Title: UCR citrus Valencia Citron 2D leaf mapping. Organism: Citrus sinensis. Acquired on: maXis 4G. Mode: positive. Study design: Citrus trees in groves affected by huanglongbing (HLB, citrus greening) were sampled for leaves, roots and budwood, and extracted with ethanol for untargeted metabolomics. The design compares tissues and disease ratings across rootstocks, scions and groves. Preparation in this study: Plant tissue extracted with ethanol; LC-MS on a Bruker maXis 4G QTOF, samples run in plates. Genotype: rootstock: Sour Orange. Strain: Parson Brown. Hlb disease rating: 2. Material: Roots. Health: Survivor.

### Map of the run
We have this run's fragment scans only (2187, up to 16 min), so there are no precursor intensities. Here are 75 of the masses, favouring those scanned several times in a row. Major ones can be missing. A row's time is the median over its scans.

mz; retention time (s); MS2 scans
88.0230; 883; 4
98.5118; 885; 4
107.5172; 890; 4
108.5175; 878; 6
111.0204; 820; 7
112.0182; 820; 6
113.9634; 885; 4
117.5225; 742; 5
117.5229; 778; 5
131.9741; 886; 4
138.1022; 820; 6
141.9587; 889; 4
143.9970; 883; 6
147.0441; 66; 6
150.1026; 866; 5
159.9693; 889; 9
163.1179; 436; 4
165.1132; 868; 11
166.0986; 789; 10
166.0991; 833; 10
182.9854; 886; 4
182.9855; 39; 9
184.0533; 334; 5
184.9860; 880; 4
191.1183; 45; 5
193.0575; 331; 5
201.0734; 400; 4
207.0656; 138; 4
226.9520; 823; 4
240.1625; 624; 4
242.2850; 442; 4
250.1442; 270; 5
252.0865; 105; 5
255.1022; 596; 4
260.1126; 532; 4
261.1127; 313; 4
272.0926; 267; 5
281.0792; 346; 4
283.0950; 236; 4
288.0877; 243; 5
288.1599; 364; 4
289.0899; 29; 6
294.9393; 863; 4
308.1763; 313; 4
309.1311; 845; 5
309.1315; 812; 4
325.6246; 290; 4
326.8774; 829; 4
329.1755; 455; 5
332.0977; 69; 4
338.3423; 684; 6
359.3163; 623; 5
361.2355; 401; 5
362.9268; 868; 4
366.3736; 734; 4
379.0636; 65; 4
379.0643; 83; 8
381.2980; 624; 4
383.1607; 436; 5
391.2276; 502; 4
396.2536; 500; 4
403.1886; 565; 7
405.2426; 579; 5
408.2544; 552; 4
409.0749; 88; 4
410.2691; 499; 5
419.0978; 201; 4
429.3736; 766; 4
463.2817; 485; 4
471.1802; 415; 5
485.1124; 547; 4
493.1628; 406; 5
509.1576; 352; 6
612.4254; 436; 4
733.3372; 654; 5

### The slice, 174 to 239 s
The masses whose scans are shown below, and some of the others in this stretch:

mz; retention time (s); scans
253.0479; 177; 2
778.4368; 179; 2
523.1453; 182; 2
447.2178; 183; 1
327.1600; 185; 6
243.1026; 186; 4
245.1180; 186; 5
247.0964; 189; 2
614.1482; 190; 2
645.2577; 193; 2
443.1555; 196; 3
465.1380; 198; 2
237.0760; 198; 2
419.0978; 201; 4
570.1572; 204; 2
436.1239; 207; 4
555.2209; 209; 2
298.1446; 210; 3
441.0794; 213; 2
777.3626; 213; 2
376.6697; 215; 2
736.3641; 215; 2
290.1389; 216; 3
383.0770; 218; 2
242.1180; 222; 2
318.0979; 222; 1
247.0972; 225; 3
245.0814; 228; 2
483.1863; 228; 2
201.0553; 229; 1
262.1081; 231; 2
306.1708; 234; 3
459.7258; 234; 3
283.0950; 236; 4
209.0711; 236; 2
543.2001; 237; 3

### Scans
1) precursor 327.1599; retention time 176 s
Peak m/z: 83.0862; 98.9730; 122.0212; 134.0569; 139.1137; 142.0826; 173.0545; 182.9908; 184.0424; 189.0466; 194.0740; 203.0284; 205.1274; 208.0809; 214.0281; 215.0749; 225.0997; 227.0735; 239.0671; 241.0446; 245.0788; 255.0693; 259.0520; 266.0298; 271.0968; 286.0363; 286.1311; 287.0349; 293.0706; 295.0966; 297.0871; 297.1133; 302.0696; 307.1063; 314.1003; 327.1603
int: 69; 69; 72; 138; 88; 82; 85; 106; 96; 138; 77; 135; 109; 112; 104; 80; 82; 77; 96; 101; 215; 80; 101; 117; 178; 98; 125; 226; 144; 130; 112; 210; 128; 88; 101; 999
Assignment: Best ion formula, uncertain: C20H23O4+. Much of the strong signal is not assigned to this ion.

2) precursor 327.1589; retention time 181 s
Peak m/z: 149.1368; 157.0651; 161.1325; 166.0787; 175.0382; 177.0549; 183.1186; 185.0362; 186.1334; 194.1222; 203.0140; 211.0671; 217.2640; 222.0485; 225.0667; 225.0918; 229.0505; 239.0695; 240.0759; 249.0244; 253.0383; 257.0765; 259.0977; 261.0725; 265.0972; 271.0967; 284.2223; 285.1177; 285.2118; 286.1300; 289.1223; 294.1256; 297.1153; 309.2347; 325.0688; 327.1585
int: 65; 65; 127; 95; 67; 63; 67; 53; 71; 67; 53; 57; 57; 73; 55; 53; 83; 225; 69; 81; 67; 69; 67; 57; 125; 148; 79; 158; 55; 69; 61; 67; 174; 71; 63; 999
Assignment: Best ion formula, uncertain: C20H23O4+.

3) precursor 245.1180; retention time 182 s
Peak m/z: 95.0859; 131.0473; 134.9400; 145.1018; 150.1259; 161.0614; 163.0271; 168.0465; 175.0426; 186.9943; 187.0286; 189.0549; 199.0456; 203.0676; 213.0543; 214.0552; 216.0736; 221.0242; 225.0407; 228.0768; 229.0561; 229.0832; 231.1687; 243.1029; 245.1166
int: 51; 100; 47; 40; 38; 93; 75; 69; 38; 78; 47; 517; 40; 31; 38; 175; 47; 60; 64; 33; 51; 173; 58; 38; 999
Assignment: Ion C15H17O3+, likely [M+H]+ of C15H16O3; structure open.

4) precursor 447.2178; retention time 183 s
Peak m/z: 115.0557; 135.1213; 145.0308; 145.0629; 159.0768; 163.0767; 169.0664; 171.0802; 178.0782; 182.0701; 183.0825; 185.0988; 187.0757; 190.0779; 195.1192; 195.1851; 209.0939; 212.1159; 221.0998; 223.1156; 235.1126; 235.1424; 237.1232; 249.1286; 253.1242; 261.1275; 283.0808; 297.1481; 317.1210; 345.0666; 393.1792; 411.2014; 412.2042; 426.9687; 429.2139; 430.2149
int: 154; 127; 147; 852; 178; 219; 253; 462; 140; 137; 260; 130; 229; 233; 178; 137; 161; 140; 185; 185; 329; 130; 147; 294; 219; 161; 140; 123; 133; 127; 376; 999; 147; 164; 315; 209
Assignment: Best ion formula, uncertain: C28H31O5+. This scan alone may not settle the call. Much of the strong signal is not assigned to this ion.

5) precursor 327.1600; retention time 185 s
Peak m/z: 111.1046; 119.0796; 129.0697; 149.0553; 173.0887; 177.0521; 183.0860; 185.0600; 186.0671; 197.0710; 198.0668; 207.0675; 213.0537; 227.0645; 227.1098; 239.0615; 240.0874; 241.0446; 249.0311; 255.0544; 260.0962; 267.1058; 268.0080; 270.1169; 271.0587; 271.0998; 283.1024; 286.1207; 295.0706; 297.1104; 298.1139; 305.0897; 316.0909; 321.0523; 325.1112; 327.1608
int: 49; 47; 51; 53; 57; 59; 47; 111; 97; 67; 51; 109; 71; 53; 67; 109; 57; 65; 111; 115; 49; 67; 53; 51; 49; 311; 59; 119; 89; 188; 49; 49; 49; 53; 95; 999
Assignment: Best ion formula, uncertain: C20H23O4+.

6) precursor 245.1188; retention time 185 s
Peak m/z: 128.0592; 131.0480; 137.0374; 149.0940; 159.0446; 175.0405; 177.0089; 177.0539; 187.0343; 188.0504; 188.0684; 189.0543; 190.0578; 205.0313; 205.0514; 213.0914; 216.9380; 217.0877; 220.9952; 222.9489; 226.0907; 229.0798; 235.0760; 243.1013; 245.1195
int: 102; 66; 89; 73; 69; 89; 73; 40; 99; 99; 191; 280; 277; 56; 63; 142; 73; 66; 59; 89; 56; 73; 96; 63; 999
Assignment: Precursor loses C2H4 to 217.0877, CH4O to 213.0914.

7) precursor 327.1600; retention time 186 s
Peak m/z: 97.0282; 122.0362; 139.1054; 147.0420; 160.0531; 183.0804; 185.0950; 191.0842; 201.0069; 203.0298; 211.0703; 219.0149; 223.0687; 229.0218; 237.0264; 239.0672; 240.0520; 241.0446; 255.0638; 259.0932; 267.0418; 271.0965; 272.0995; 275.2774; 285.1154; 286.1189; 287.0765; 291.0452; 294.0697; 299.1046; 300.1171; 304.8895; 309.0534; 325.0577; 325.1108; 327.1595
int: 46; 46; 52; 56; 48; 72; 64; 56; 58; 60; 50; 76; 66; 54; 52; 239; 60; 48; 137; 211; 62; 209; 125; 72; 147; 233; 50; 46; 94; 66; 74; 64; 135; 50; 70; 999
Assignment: Ion C20H23O4+, likely [M+H]+ of C20H22O4; structure open.

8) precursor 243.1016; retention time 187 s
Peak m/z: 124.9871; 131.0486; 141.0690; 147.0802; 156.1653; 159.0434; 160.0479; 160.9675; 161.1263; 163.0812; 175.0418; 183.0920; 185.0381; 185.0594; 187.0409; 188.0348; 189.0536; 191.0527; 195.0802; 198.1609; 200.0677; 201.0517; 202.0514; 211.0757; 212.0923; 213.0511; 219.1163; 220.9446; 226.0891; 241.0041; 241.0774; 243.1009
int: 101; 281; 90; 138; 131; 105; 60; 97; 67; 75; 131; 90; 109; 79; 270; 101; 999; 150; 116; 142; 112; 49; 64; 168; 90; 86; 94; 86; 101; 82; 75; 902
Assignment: Ion C15H15O3+, likely [M+H]+ of C15H14O3; structure open.

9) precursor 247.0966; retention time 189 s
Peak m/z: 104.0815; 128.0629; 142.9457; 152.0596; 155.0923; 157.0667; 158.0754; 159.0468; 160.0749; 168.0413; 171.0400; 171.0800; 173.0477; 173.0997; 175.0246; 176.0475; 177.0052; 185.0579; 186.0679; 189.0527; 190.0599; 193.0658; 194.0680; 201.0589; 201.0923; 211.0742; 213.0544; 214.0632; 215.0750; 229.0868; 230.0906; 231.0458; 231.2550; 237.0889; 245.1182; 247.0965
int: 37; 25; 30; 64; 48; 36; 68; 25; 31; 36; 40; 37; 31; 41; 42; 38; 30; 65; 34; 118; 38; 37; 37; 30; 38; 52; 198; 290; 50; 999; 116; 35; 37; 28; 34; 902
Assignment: Ion C14H15O4+, likely [M+H]+ of C14H14O4; structure open. This scan alone may not settle the call.
Peaks:
- 213.0544 C13H9O3+
- 214.0632 C13H10O3+•
- 229.0868 C14H13O3+ (loss of H2O)
- 247.0965 C14H15O4+ precursor
Candidates, with the chance of each:
- Marmesin, CC(C)(O)C1Cc2cc3ccc(=O)oc3cc2O1 as [M+H]+: 0.08
- Aegelinol, CC1(C)Oc2cc3oc(=O)ccc3cc2CC1O as [M+H]+: 0.07
- Peusedanol, CC(C)(O)C(O)Cc1cc2ccc(=O)oc2cc1O as [M+H-H2O]+: 0.04
- none of these: 0.81

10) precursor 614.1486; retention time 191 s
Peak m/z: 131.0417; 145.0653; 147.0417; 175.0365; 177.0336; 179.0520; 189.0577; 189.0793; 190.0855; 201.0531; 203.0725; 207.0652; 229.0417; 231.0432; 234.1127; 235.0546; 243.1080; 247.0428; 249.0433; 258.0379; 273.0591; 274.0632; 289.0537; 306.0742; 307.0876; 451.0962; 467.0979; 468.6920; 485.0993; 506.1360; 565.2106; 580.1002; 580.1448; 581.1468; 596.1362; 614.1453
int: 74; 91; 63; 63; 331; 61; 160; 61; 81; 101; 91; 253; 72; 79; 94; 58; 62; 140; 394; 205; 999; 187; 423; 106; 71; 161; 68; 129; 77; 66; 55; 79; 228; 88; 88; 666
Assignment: Ranked ion formulas (unconfirmed): C27H29NNaO14+, score 0.52. The first would be C27H29NO14 as [M+Na]+. Under C27H29NNaO14+: assigned ions: 596.1362 C27H27NNaO13+, 467.0979 C24H19O10+, 307.0876 C8H19O12+, 306.0742 C16H13NNaO4+, 289.0537 C9H14NaO9+, 273.0591 C9H14NaO8+, 258.0379 C11H9NNaO5+, 247.0428 C7H12NaO8+, 243.1080 C8H19O8+, 234.1127 C13H16NO3+, 207.0652 C11H11O4+, 201.0531 C10H10NaO3+, 190.0855 C11H12NO2+, 175.0365 C8H8NaO3+, 147.0417 C7H8NaO2+, 145.0653 C10H9O+.

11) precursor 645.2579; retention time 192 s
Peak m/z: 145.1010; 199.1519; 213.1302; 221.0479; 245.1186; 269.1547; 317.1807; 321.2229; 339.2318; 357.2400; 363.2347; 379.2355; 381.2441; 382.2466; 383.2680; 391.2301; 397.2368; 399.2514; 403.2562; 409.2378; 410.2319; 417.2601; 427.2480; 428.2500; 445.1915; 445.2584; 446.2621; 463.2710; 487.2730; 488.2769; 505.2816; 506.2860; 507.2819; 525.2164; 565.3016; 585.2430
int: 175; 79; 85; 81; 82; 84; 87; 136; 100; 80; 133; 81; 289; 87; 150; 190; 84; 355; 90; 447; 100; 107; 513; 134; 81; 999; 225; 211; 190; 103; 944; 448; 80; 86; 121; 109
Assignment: Ion C30H45O13S+, likely [M+H]+ of C30H44O13S; structure open.
Peaks:
- 145.1010 C11H13+
- 199.1519 C12H23S+
- 213.1302 C12H21OS+
- 221.0479 C8H13O5S+
- 269.1547 C18H21O2+
- 339.2318 C23H31O2+
- 363.2347 C22H35O2S+
- 381.2441 C25H33O3+
- 391.2301 C23H35O3S+
- 397.2368 C25H33O4+
- 409.2378 C26H33O4+
- 427.2480 C26H35O5+
- 445.1915 C17H33O13+
- 445.2584 C26H37O6+ (loss of C4H8O7S)
- 463.2710 C26H39O7+ (loss of C4H6O6S)
- 488.2769 C28H40O7+•
- 525.2164 C26H37O9S+ (loss of C4H8O4)
- 565.3016 C30H45O10+ (loss of SO3)

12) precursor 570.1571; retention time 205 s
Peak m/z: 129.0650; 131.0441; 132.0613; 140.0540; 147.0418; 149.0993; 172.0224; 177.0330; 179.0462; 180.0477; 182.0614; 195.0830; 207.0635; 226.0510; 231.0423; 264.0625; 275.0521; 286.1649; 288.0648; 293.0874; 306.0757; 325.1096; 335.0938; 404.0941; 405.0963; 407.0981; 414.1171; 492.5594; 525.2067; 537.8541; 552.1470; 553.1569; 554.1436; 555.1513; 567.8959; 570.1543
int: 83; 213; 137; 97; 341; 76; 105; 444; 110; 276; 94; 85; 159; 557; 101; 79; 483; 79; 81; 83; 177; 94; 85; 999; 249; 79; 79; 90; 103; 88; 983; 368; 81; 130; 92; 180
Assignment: Formula C24H22F2N9O4P ([M+H]+), rings plus double bonds: 18. No structure assigned.
Peaks:
- 132.0613 C6H8F2N+
- 552.1470 C24H21F2N9O3P+ (loss of H2O)
- 553.1569 C24H22F2N9O3P+•
- 570.1543 C24H23F2N9O4P+ precursor

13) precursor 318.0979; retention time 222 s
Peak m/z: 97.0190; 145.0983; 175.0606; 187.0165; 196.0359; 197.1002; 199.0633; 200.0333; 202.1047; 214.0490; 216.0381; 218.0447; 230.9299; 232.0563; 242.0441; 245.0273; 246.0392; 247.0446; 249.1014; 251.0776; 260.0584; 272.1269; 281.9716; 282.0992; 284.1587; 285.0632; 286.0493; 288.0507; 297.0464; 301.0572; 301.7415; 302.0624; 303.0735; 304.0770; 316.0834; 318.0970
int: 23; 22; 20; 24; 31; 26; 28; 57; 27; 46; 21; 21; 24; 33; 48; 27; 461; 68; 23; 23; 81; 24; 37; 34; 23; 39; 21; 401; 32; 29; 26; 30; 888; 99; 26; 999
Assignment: Ion C16H16NO6+, likely [M+H]+ of C16H15NO6; structure open.
Peaks:
- 242.0441 C13H8NO4+ (loss of C3H8O2)
- 246.0392 C12H8NO5+ (loss of C4H8O)
- 288.0507 C14H10NO6+ (loss of C2H6)
- 303.0735 C15H13NO6+•
- 318.0970 C16H16NO6+ precursor

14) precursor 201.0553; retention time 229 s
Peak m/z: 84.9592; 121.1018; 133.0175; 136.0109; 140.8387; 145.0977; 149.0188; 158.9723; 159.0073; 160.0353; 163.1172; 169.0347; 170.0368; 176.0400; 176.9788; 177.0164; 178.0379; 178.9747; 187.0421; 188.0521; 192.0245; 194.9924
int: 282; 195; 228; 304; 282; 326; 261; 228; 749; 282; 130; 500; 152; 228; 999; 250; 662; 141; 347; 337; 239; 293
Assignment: Precursor loses C3H6 to 159.0073.

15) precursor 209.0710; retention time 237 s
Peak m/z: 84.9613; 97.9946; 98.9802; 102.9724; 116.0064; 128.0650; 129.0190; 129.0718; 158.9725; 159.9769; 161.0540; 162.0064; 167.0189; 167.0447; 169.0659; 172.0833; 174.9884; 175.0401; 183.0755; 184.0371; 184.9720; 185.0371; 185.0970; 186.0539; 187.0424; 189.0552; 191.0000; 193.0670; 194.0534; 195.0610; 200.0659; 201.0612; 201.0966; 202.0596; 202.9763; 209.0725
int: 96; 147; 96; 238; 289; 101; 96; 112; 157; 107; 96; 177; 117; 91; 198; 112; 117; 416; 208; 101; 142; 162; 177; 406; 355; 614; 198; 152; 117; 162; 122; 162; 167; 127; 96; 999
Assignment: Unknown.

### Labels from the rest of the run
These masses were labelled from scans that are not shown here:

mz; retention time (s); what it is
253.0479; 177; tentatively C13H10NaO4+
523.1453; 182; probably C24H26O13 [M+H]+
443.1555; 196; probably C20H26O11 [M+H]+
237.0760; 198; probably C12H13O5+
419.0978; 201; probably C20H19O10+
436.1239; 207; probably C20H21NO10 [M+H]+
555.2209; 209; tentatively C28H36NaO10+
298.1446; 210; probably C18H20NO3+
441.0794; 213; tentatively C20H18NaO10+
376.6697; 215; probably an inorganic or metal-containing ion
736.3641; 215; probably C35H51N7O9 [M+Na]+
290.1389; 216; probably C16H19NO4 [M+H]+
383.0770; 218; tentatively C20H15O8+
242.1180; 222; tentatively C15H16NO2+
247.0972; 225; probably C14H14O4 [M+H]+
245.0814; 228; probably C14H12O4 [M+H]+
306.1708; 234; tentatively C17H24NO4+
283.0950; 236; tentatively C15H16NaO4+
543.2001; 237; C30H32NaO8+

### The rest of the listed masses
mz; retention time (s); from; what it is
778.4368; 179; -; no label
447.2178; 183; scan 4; tentatively C28H31O5+ (the spectrum may be mixed)
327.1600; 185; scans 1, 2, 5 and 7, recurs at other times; probably C20H22O4 [M+H]+ (perhaps background, or a peak's tail)
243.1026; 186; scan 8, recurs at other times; probably C15H14O3 [M+H]+ (perhaps background, or a peak's tail)
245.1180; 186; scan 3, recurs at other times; probably C15H16O3 [M+H]+ (perhaps background, or a peak's tail)
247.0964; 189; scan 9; probably C14H14O4 [M+H]+
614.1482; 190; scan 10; no label
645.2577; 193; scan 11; probably C30H44O13S [M+H]+
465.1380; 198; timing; probably [M+Na]+ of the molecule that gives 443.1555 (C20H26O11)
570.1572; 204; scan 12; probably C24H22F2N9O4P [M+H]+
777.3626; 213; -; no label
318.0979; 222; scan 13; probably C16H15NO6 [M+H]+
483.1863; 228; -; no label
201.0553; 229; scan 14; no label
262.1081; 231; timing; probably [M+NH4]+ of the molecule that gives 245.0814 (C14H12O4)
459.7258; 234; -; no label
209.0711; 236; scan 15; no label

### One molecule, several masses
- At 196 s, 2 masses probably come from one molecule, C20H26O11: 443.1555 [M+H]+ and 465.1380 [M+Na]+.
- At 228 s, 2 masses probably come from one molecule, C14H12O4: 245.0814 [M+H]+ and 262.1081 [M+NH4]+.